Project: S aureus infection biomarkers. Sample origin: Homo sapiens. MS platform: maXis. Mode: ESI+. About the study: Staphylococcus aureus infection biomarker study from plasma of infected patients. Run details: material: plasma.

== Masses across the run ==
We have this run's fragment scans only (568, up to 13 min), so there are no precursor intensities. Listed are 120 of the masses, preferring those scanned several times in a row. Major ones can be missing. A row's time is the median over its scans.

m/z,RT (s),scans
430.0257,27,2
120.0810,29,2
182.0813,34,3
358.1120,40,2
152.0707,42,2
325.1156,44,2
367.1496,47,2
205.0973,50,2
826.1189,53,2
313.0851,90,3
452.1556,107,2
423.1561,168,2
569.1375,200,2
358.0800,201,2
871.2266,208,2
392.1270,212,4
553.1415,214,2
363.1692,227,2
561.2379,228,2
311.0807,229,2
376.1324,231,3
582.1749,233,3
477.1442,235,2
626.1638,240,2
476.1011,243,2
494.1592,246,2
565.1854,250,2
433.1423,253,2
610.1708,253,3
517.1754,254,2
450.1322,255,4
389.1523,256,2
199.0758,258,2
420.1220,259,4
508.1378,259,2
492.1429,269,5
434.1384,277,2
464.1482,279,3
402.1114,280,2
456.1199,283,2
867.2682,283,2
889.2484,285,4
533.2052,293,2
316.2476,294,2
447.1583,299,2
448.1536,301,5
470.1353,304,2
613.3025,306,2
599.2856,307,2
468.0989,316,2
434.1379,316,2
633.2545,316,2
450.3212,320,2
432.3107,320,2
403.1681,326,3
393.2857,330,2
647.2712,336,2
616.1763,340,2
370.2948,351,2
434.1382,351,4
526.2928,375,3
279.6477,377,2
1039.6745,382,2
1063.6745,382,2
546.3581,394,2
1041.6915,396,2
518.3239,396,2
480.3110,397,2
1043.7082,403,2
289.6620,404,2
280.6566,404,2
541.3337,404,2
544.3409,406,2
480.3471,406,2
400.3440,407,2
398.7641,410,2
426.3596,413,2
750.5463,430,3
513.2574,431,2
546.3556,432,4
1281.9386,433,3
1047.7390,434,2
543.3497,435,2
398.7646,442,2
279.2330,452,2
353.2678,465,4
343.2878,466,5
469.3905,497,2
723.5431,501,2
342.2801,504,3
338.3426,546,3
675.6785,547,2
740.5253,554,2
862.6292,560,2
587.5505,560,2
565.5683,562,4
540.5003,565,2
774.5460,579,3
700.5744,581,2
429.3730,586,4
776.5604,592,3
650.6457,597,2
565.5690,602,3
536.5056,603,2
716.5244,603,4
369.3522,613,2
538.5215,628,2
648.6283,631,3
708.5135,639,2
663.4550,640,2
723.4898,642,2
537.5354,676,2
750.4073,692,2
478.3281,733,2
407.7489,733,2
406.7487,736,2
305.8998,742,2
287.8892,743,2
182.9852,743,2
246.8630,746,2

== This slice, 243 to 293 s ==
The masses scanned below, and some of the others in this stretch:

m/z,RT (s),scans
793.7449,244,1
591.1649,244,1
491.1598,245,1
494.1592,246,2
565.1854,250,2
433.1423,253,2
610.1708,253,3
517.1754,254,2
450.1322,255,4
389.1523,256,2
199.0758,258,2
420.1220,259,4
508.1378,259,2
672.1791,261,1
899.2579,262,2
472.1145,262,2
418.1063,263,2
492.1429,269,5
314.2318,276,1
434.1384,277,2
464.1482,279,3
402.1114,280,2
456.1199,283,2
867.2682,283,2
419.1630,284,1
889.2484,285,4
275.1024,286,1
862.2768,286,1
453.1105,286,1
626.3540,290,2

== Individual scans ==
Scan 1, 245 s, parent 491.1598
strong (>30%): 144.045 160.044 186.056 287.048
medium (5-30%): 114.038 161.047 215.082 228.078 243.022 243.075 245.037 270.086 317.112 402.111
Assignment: Formula candidates: C22H27N4O7S+, score 0.11. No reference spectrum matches.

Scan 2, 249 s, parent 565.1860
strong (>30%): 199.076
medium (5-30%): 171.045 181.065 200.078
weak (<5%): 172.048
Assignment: Formula candidates: C22H33N2O15+, score 0.09. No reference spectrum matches.

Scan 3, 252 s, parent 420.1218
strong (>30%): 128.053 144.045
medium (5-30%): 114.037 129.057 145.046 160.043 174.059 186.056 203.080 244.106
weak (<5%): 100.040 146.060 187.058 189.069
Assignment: [M+H]+ of C19H21N3O6S, probably Cc1onc(-c2ccccc2)c1C(=O)NC(C(=O)O)C1NC(C(=O)O)C(C)(C)S1. Class: Carboxylic acids and derivatives.
Fragment ions: 100.040 C4H6NO2+; 114.037 C5H8NS+; 128.053 C6H10NS+; 144.045 C9H6NO+; 146.060 C9H8NO+; 160.043 C6H10NO2S+ from *C1NC(C(=O)O)C(C)(C)S1; 174.059 C7H12NO2S+
Chance of each structure for C19H21N3O6S [M+H]+: Cc1onc(-c2ccccc2)c1C(=O)NC(C(=O)O)C1NC(C(=O)O)C(C)(C)S1 (85%); not listed (15%)

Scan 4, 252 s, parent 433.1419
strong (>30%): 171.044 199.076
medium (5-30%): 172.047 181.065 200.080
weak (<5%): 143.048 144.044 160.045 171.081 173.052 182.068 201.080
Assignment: [M+H]+ of C21H24N2O6S, probably CCOc1ccc2ccccc2c1C(=O)NC(C(=O)O)C1NC(C(=O)O)C(C)(C)S1.
Chance of each structure for C21H24N2O6S [M+H]+: CCOc1ccc2ccccc2c1C(=O)NC(C(=O)O)C1NC(C(=O)O)C(C)(C)S1 (70%); not listed (30%)

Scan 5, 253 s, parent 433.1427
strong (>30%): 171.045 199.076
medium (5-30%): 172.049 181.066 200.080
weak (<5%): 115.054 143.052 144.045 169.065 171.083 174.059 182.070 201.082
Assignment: [M+H]+ of C21H24N2O6S, probably CCOc1ccc2ccccc2c1C(=O)NC(C(=O)O)C1NC(C(=O)O)C(C)(C)S1.
Chance of each structure for C21H24N2O6S [M+H]+: CCOc1ccc2ccccc2c1C(=O)NC(C(=O)O)C1NC(C(=O)O)C(C)(C)S1 (70%); not listed (30%)

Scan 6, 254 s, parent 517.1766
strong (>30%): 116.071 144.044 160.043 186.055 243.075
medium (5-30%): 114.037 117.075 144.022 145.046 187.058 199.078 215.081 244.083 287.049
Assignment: By mass alone: 116.071 C5H10NO2+. Formula candidates: C24H29N4O7S+, score 0.08. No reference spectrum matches.

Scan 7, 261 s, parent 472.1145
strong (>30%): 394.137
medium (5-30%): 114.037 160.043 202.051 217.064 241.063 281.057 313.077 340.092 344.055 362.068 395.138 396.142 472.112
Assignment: Likely formula C20H23N3O7S ([M+Na]+, ion C20H23N3NaO7S+). Another ion of the same compound would help confirm this.
Fragment ions: 114.037 C5H8NS+; 160.043 C6H10NO2S+; 394.137 C19H21N3NaO5+ (CH2O2S lost); 472.112 C20H23N3NaO7S+ (precursor)

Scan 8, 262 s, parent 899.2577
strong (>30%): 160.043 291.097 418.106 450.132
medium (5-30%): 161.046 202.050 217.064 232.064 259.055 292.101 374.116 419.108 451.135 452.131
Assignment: Comes out with scan 7, and together they fit one molecule, C20H23N3O7S, as [M+Na]+ there and [2M+H]+ here. The ion is then C40H47N6O14S2+.
Fragment ions: 160.043 C6H10NO2S+

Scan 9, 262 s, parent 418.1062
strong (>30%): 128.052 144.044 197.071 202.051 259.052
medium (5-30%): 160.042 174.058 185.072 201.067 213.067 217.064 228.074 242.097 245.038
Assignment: Formula candidates: C19H20N3O6S+, score 0.17. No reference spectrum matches.

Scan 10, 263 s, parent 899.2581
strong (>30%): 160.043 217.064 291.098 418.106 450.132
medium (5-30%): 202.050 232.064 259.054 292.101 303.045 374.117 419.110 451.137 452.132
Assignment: Elutes with scan 7, and together they fit one molecule, C20H23N3O7S, as [M+Na]+ there and [2M+H]+ here. The ion is then C40H47N6O14S2+.
Fragment ions: 160.043 C6H10NO2S+

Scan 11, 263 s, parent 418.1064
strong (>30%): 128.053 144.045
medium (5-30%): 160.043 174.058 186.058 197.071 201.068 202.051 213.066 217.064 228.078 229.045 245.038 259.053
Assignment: Formula candidates: C19H20N3O6S+, score 0.19. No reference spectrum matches.

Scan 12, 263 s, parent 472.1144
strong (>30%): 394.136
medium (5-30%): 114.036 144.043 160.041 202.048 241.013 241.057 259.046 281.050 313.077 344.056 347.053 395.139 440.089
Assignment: Tentative composition C20H23N3NaO7S+. Another ion of the same compound would help confirm this.
Fragment ions: 144.043 C7H7NNaO+; 160.041 C4H11NNaO2S+; 281.050 C13H13O5S+; 394.136 C19H21N3NaO5+ (CH2O2S lost); 440.089 C19H19N3NaO6S+ (CH4O lost)

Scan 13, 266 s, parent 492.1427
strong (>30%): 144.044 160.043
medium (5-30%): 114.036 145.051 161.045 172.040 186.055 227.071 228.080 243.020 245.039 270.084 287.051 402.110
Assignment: Tentative composition C22H26N3O8S+.
Fragment ions: 114.036 C5H8NS+; 144.044 C9H6NO+; 160.043 C6H10NO2S+

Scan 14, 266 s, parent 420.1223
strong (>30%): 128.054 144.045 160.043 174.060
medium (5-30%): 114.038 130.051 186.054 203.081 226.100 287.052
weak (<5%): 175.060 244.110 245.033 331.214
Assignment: [M+H]+ of C19H21N3O6S, probably Cc1onc(-c2ccccc2)c1C(=O)NC(C(=O)O)C1NC(C(=O)O)C(C)(C)S1.
Fragment ions: 114.038 C5H8NS+; 128.054 C6H10NS+; 130.051 C5H8NO3+; 144.045 C9H6NO+; 160.043 C6H10NO2S+ from *C1NC(C(=O)O)C(C)(C)S1; 174.060 C7H12NO2S+; 175.060 C7H11O5+; 203.081 C11H11N2O2+ from *NC(=O)c1c(-c2ccccc2)noc1C; 244.110 C13H14N3O2+
Chance of each structure for C19H21N3O6S [M+H]+: Cc1onc(-c2ccccc2)c1C(=O)NC(C(=O)O)C1NC(C(=O)O)C(C)(C)S1 (85%); not listed (15%)

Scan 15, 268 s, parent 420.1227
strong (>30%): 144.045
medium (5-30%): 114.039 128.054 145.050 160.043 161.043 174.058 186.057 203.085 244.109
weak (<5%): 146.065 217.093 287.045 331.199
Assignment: [M+H]+ of C19H21N3O6S, probably Cc1onc(-c2ccccc2)c1C(=O)NC(C(=O)O)C1NC(C(=O)O)C(C)(C)S1.
Fragment ions: 114.039 C5H8NS+; 128.054 C6H10NS+; 144.045 C9H6NO+; 146.065 C6H12NOS+; 160.043 C6H10NO2S+ from *C1NC(C(=O)O)C(C)(C)S1; 174.058 C7H12NO2S+; 186.057 C11H8NO2+ from *C(=O)c1c(-c2ccccc2)noc1C; 244.109 C13H14N3O2+
Chance of each structure for C19H21N3O6S [M+H]+: Cc1onc(-c2ccccc2)c1C(=O)NC(C(=O)O)C1NC(C(=O)O)C(C)(C)S1 (85%); not listed (15%)

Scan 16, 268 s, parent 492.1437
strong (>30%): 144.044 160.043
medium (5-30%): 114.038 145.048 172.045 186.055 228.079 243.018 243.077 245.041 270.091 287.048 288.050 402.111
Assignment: Tentative composition C22H26N3O8S+.
Fragment ions: 114.038 C5H8NS+; 144.044 C9H6NO+; 160.043 C6H10NO2S+; 172.045 C3H10NO7+; 228.079 C12H10N3O2+; 243.077 C13H11N2O3+; 287.048 C14H11N2O3S+

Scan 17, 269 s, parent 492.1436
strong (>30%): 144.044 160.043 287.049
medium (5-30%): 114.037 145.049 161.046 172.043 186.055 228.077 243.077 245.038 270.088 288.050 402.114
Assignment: Tentative composition C22H26N3O8S+.
Fragment ions: 114.037 C5H8NS+; 144.044 C9H6NO+; 160.043 C6H10NO2S+; 172.043 C7H10NO2S+; 228.077 C12H10N3O2+; 243.077 C13H11N2O3+; 270.088 C14H12N3O3+; 287.049 C14H11N2O3S+; 402.114 C19H20N3O5S+ (C3H6O3 lost)

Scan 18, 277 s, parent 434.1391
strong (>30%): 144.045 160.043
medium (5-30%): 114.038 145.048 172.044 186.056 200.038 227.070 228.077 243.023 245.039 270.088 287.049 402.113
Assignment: [M+H]+ of C20H23N3O6S; a weak lead is COC(=O)C(NC(=O)c1c(-c2ccccc2)noc1C)C1NC(C(=O)O)C(C)(C)S1 or something close to it. Class: Carboxylic acids and derivatives.
Fragment ions: 114.038 C5H8NS+; 144.045 C9H6NO+; 160.043 C6H10NO2S+; 172.044 C7H10NO2S+; 200.038 C8H10NO3S+; 228.077 C12H10N3O2+; 243.023 C12H7N2O2S+; 245.039 C12H9N2O2S+; 270.088 C14H12N3O3+; 287.049 C14H11N2O3S+; 402.113 C19H20N3O5S+ (CH4O lost)
Chance of each structure for C20H23N3O6S [M+H]+: COC(=O)C(NC(=O)c1c(-c2ccccc2)noc1C)C1NC(C(=O)O)C(C)(C)S1 (27%); not listed (73%)

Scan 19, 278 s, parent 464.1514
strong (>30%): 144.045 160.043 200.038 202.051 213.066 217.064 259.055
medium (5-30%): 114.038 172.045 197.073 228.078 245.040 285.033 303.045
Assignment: Formula candidates: C21H26N3O7S+, score 0.11. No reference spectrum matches.

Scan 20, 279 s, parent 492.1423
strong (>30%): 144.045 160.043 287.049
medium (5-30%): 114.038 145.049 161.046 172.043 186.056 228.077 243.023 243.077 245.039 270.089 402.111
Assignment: Tentative composition C22H26N3O8S+.
Fragment ions: 114.038 C5H8NS+; 144.045 C9H6NO+; 160.043 C6H10NO2S+; 172.043 C7H10NO2S+; 228.077 C12H10N3O2+; 243.077 C13H11N2O3+; 270.089 C14H12N3O3+; 287.049 C14H11N2O3S+

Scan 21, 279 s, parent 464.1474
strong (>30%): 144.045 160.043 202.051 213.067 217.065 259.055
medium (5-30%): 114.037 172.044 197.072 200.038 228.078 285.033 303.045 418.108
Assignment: Losses from the precursor: C2H6O to 418.108. No formula scored well. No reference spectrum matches.

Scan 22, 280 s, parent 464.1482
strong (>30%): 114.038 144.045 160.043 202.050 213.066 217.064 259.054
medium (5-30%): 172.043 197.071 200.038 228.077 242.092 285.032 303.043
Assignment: Formula candidates: C21H26N3O7S+, score 0.08. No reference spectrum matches.

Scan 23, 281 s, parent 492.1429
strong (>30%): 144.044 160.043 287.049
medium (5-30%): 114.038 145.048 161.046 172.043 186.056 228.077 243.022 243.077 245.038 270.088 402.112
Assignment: Tentative composition C22H26N3O8S+.
Fragment ions: 114.038 C5H8NS+; 144.044 C9H6NO+; 160.043 C6H10NO2S+; 172.043 C7H10NO2S+; 228.077 C12H10N3O2+; 243.077 C13H11N2O3+; 270.088 C14H12N3O3+; 287.049 C14H11N2O3S+

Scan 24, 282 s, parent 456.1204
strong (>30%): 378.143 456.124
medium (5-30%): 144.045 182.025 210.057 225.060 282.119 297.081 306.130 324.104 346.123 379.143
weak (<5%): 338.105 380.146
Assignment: [M+Na]+ of C20H23N3O6S; a weak lead is COC(=O)C(NC(=O)c1c(-c2ccccc2)noc1C)C1NC(C(=O)O)C(C)(C)S1 or something close to it. Another ion of the same compound would help confirm this.
Fragment ions: 225.060 C11H13O3S+; 297.081 C14H17O5S+; 378.143 C19H21N3NaO4+ (CH2O2S lost); 456.124 C20H23N3NaO6S+ (precursor)

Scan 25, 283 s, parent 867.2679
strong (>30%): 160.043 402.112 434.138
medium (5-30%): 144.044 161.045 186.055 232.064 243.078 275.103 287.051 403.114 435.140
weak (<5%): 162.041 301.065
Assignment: Elutes with scan 24, and the two masses fit one molecule, C20H23N3O6S, as [M+Na]+ there and [2M+H]+ here. So this ion is probably C40H47N6O12S2+.
Fragment ions: 144.044 C9H6NO+; 160.043 C6H10NO2S+

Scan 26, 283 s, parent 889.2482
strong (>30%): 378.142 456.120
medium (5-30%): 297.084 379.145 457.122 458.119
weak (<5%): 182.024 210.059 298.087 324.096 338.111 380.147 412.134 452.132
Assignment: Comes out with scan 24, and the two masses fit one molecule, C20H23N3O6S, as [M+Na]+ there and [2M+Na]+ here. So this ion is probably C40H46N6NaO12S2+.

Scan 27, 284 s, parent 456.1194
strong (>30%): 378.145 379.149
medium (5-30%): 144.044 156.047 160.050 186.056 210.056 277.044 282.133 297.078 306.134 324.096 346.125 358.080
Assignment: [M+Na]+ of C20H23N3O6S; a weak lead is COC(=O)C(NC(=O)c1c(-c2ccccc2)noc1C)C1NC(C(=O)O)C(C)(C)S1 or something close to it. Another ion of the same compound would help confirm this.
Fragment ions: 144.044 C9H6NO+; 156.047 C5H11NNaOS+; 160.050 C8H6N3O+; 378.145 C19H21N3NaO4+ (CH2O2S lost)

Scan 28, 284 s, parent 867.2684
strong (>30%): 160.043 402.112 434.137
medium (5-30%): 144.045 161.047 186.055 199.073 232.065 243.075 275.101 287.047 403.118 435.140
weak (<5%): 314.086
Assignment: Elutes with scan 24, and the two masses fit one molecule, C20H23N3O6S, as [M+Na]+ there and [2M+H]+ here. So this ion is probably C40H47N6O12S2+.
Fragment ions: 144.045 C9H6NO+; 160.043 C6H10NO2S+

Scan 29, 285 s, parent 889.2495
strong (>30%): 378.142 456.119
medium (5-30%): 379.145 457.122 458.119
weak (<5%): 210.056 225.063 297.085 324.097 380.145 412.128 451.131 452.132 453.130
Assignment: Elutes with scan 24, and the two masses fit one molecule, C20H23N3O6S, as [M+Na]+ there and [2M+Na]+ here. The ion is then C40H46N6NaO12S2+.

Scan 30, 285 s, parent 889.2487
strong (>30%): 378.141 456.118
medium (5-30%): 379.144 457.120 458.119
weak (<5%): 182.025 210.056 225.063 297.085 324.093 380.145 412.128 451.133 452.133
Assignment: Elutes with scan 24, and together they fit one molecule, C20H23N3O6S, as [M+Na]+ there and [2M+Na]+ here. The ion is then C40H46N6NaO12S2+.

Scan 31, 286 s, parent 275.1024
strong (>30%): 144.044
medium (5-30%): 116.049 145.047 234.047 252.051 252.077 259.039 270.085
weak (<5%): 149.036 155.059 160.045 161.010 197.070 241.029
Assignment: Tentative composition C14H15N2O4+.
Fragment ions: 116.049 C8H6N+; 144.044 C9H6NO+

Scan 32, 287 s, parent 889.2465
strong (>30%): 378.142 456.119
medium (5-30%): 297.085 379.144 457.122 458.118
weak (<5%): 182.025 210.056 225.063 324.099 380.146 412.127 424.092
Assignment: Comes out with scan 24, and together they fit one molecule, C20H23N3O6S, as [M+Na]+ there and [2M+Na]+ here. The ion is then C40H46N6NaO12S2+.

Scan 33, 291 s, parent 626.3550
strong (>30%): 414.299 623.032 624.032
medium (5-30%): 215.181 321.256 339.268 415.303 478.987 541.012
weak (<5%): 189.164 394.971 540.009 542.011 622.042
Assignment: Composition C32H52NO11+; not identified further. Much of the strong signal is not assigned to this ion.

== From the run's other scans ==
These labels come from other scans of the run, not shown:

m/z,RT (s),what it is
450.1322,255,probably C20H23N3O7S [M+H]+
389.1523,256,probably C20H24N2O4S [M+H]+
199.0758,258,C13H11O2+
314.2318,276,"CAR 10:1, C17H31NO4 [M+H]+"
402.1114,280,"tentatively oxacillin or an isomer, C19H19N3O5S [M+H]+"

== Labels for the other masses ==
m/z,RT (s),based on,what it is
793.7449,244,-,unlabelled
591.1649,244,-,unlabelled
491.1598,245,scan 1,unlabelled
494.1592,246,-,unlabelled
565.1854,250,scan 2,unlabelled
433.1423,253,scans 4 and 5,"likely CCOc1ccc2ccccc2c1C(=O)NC(C(=O)O)C1NC(C(=O)O)C(C)(C)S1, C21H24N2O6S [M+H]+"
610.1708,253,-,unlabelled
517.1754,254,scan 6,unlabelled
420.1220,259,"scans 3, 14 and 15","likely Cc1onc(-c2ccccc2)c1C(=O)NC(C(=O)O)C1NC(C(=O)O)C(C)(C)S1, C19H21N3O6S [M+H]+"
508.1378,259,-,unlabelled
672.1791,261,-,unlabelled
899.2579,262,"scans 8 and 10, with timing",probably [2M+H]+ of the molecule that gives 472.1145 (C20H23N3O7S)
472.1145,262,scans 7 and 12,probably C20H23N3O7S [M+Na]+
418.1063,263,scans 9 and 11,unlabelled
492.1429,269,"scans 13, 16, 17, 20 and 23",tentatively C22H26N3O8S+
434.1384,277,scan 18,"tentatively COC(=O)C(NC(=O)c1c(-c2ccccc2)noc1C)C1NC(C(=O)O)C(C)(C)S1 or an isomer, C20H23N3O6S [M+H]+"
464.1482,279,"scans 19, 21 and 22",unlabelled
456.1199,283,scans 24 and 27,"tentatively COC(=O)C(NC(=O)c1c(-c2ccccc2)noc1C)C1NC(C(=O)O)C(C)(C)S1 or an isomer, C20H23N3O6S [M+Na]+"
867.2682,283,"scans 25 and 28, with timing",probably [2M+H]+ of the molecule that gives 456.1199 (C20H23N3O6S)
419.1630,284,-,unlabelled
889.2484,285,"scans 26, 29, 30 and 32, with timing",probably [2M+Na]+ of the molecule that gives 456.1199 (C20H23N3O6S)
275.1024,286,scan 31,tentatively C14H15N2O4+
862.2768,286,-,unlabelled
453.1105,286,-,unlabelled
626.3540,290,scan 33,probably C32H52NO11+ (the spectrum may be mixed)

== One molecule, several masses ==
- At 262 s, 2 masses probably come from one molecule, C20H23N3O7S: 472.1145 [M+Na]+ and 899.2579 [2M+H]+.
- At 283 s, 3 masses probably come from one molecule, tentatively COC(=O)C(NC(=O)c1c(-c2ccccc2)noc1C)C1NC(C(=O)O)C(C)(C)S1 or an isomer (C20H23N3O6S): 456.1199 [M+Na]+, 867.2682 [2M+H]+ and 889.2484 [2M+Na]+.